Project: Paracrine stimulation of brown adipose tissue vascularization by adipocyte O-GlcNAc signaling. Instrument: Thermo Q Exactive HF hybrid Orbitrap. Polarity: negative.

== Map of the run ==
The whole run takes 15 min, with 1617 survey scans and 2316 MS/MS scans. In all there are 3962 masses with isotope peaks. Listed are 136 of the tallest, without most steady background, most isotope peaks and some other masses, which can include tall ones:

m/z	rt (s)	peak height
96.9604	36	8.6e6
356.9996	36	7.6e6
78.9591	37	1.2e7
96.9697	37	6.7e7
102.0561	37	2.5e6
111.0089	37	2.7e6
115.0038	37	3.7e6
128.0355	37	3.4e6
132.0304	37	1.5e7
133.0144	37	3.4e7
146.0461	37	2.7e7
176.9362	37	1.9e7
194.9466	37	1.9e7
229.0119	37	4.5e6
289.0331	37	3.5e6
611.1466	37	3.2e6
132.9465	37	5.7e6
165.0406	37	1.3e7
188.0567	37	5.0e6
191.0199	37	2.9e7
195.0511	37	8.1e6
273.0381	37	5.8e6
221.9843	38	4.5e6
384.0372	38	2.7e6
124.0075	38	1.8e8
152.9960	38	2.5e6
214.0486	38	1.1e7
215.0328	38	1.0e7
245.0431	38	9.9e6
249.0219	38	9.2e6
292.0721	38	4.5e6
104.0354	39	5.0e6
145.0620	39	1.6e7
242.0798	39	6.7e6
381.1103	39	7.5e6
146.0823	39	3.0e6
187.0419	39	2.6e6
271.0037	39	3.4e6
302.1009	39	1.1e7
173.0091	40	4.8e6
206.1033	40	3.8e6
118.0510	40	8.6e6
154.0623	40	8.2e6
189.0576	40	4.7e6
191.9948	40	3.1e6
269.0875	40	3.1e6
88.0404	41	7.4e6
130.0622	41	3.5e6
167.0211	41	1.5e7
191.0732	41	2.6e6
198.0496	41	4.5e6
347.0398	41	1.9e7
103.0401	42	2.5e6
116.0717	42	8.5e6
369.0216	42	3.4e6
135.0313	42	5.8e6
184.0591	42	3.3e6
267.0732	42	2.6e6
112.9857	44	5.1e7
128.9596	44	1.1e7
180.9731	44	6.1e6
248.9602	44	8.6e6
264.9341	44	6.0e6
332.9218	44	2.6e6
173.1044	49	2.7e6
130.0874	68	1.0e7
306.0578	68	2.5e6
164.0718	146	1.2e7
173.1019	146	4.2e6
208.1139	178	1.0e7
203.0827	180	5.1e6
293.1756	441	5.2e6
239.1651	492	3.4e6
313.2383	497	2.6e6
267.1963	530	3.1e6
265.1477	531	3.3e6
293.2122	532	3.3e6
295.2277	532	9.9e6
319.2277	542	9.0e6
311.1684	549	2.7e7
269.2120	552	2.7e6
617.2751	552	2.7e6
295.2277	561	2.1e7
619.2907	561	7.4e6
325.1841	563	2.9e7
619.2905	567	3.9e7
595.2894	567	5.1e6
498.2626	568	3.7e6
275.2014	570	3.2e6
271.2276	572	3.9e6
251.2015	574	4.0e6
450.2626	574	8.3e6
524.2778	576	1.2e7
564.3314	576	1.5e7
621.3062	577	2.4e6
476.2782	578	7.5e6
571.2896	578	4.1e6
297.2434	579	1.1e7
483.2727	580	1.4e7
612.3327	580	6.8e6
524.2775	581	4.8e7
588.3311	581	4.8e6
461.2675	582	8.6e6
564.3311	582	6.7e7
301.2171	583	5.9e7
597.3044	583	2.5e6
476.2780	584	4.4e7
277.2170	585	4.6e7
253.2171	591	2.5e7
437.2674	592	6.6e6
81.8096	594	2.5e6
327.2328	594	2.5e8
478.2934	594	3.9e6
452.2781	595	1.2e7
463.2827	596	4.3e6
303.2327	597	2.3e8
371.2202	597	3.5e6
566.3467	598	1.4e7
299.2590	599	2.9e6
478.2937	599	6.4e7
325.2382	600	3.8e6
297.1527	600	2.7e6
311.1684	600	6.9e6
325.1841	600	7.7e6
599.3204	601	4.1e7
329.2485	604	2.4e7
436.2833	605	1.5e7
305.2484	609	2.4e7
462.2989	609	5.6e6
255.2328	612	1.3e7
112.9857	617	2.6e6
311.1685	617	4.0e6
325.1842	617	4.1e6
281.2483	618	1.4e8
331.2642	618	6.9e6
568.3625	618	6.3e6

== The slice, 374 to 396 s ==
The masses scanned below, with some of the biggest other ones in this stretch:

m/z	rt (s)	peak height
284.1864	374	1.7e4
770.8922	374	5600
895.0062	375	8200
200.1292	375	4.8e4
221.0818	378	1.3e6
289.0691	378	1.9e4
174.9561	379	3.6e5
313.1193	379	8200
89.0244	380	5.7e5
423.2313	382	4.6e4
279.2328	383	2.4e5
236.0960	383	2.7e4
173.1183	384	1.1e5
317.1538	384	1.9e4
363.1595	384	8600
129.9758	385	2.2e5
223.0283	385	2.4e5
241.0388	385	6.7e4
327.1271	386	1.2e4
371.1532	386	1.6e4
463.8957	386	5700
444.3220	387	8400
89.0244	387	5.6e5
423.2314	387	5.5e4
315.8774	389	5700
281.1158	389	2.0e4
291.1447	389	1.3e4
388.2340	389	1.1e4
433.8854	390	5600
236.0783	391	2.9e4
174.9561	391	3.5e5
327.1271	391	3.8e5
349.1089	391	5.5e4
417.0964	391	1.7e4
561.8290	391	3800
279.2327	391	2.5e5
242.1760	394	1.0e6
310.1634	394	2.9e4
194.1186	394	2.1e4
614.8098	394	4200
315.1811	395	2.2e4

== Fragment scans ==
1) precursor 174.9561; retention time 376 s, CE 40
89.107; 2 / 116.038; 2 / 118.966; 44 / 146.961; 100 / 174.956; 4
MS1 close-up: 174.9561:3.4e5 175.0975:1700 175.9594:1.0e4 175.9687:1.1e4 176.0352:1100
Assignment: Ion formula probably CH5O6P2-.
Structure candidates for CH6O6P2 [M-H]-, most likely first:
0.41 Medronic acid, O=P(O)(O)CP(=O)(O)O
0.59 none of these
Peak assignments:
146.961 = H5O5P2- (loss of CO)
174.956 = CH5O6P2- (precursor)

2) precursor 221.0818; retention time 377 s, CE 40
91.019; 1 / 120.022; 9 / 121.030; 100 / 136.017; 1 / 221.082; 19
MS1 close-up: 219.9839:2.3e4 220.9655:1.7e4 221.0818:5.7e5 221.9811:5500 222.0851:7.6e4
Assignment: Likely formula C12H14O4 ([M-H]-, ion C12H13O4-). Likely class: Benzene and substituted derivatives.
Peak assignments:
121.030 = C7H5O2-
221.082 = C12H13O4- (precursor)

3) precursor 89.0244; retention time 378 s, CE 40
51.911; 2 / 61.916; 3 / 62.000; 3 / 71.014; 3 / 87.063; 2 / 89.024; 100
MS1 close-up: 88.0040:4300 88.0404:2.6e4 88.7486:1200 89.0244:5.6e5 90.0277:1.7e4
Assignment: Likely formula C3H6O3 ([M-H]-, ion C3H5O3-).

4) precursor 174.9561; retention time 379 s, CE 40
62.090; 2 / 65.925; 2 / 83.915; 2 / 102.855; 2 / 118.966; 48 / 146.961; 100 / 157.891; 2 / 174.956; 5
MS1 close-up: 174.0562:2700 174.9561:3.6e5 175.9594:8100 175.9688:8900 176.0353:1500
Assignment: Likely inorganic or metal-containing ion. This scan alone may not settle the call.

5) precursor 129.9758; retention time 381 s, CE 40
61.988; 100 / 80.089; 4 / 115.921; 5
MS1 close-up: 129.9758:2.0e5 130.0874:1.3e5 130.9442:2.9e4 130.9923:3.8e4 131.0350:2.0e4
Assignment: Likely inorganic or metal-containing ion. This scan alone may not settle the call.

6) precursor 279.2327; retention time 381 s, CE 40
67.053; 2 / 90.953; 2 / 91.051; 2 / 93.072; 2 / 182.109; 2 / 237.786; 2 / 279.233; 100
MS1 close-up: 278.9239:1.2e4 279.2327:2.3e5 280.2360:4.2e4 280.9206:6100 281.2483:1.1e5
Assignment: Ion formula probably C18H31O2-.

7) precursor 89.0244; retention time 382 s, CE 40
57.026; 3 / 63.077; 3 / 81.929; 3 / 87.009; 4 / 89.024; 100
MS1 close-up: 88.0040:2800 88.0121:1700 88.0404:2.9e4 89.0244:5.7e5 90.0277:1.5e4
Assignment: Likely formula C3H6O3 ([M-H]-, ion C3H5O3-).

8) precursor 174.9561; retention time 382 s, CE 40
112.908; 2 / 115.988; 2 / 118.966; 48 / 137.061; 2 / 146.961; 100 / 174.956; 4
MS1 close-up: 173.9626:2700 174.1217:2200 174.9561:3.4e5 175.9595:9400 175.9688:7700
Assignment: Likely inorganic or metal-containing ion. This scan alone may not settle the call.

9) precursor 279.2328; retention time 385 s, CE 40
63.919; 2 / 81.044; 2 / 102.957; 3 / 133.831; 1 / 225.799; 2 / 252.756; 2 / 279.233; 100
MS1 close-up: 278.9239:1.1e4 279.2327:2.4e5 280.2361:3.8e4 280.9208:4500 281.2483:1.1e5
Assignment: Ion formula probably C18H31O2-.

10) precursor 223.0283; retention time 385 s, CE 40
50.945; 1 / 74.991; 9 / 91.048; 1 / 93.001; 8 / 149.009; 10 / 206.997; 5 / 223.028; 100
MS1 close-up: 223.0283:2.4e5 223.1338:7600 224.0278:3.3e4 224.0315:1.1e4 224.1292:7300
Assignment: Ion C7H11O6S-; neutral C7H12O6S, RDBE 2; structure open.
Peak assignments:
74.991 = C2H3OS-
93.001 = C2H5O2S-
149.009 = C4H5O6- (loss of C3H6S)
206.997 = C6H7O6S- (loss of CH4)
223.028 = C7H11O6S- (precursor)

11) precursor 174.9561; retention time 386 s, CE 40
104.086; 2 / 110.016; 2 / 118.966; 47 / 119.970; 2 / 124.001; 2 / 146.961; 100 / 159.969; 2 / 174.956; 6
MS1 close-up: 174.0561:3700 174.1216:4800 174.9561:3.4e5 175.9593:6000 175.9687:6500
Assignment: Probably not a sample metabolite as such: calcium adduct ion, CaC3H3O6-. This scan alone may not settle the call.

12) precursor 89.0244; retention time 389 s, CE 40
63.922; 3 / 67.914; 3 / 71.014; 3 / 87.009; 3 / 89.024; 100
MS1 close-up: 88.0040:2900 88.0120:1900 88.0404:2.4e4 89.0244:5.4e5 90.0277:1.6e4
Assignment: Likely formula C3H6O3 ([M-H]-, ion C3H5O3-).

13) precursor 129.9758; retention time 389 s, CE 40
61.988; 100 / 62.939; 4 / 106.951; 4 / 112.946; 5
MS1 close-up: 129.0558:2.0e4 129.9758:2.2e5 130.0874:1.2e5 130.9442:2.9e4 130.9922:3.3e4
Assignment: Likely inorganic or metal-containing ion. This scan alone may not settle the call.

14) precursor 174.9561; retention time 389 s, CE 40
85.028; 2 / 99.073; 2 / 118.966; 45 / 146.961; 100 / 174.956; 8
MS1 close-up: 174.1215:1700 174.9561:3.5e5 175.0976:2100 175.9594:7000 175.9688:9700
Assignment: Ion formula probably CH5O6P2-.
Structure candidates for CH6O6P2 [M-H]-, most likely first:
0.41 Medronic acid, O=P(O)(O)CP(=O)(O)O
0.59 none of these
Peak assignments:
146.961 = H5O5P2- (loss of CO)
174.956 = CH5O6P2- (precursor)

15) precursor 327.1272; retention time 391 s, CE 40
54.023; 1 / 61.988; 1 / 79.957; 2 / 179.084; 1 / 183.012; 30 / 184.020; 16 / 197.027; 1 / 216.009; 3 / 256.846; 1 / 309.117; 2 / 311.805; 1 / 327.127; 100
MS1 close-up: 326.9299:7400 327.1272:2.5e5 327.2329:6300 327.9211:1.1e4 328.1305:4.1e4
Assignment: Likely formula C16H24O5S ([M-H]-, ion C16H23O5S-). Likely class: Benzene and substituted derivatives.
Structure candidates for C16H24O5S [M-H]-, most likely first:
0.46 9-(4-sulfophenyl)decanoic acid, CC(CCCCCCCC(=O)O)c1ccc(S(=O)(=O)O)cc1
0.54 none of these
Peak assignments:
183.012 = C8H7O3S-
184.020 = C8H8O3S-•
309.117 = C16H21O4S- (loss of H2O)
327.127 = C16H23O5S- (precursor)

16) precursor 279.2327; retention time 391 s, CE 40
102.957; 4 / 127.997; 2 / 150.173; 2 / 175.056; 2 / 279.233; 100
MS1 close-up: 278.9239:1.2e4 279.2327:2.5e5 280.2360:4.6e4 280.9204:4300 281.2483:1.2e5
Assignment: Ion formula probably C18H31O2-.

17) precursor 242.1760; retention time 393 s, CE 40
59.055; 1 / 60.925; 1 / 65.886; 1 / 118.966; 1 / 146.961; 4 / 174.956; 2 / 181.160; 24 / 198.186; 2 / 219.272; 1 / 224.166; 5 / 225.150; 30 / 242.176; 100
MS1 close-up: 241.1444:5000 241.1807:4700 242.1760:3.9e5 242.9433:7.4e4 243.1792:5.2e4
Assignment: Likely formula C13H25NO3 ([M-H]-, ion C13H24NO3-). Likely class: Fatty Acyls.
Structure candidates for C13H25NO3 [M-H]-, most likely first:
0.17 13-amino-13-oxotridecanoic acid, NC(=O)CCCCCCCCCCCC(=O)O (in silico)
0.83 none of these
Peak assignments:
181.160 = C12H21O- (loss of CH3NO2)
198.186 = C12H24NO- (loss of CO2)
224.166 = C13H22NO2- (loss of H2O)
225.150 = C13H21O3- (loss of NH3)
242.176 = C13H24NO3- (precursor)

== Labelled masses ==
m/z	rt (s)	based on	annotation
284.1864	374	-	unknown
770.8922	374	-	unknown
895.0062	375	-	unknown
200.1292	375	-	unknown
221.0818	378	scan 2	probably C12H14O4 [M-H]-
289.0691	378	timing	probably [M-H+HCOONa]- of the molecule that gives 221.0818 (C12H14O4)
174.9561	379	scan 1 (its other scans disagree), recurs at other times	tentatively CH5O6P2- (perhaps background, or a peak's tail)
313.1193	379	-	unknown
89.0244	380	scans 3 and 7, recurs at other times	probably C3H6O3 [M-H]- (perhaps background, or a peak's tail)
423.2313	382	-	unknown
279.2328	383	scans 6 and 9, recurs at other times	tentatively C18H31O2- (perhaps background, or a peak's tail)
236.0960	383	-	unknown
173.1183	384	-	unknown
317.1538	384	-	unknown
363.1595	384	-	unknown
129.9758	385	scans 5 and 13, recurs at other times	probably an inorganic or metal-containing ion (perhaps background, or a peak's tail)
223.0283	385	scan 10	C7H11O6S-
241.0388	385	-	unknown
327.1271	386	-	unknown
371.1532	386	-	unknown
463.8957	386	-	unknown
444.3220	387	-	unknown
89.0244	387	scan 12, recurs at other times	probably C3H6O3 [M-H]- (perhaps background, or a peak's tail)
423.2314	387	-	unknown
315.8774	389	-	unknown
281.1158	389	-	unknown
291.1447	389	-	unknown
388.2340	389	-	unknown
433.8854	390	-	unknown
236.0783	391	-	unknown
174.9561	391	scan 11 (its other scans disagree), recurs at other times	probably a calcium adduct ion (perhaps background, or a peak's tail)
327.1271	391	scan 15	probably C16H24O5S [M-H]-
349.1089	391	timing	probably [M+Na-2H]- of the molecule that gives 327.1271 (C16H24O5S)
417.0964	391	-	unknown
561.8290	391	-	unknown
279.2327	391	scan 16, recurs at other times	tentatively C18H31O2- (perhaps background, or a peak's tail)
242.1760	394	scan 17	probably C13H25NO3 [M-H]-
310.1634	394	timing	probably [M-H+HCOONa]- of the molecule that gives 242.1760 (C13H25NO3)
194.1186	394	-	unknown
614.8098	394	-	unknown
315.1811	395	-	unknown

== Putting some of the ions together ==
- At 378 s, 2 masses probably come from one molecule, C12H14O4: 221.0818 [M-H]- and 289.0691 [M-H+HCOONa]-.
- At 391 s, 2 masses probably come from one molecule, C16H24O5S: 327.1271 [M-H]- and 349.1089 [M+Na-2H]-.
- At 394 s, 2 masses probably come from one molecule, C13H25NO3: 242.1760 [M-H]- and 310.1634 [M-H+HCOONa]-.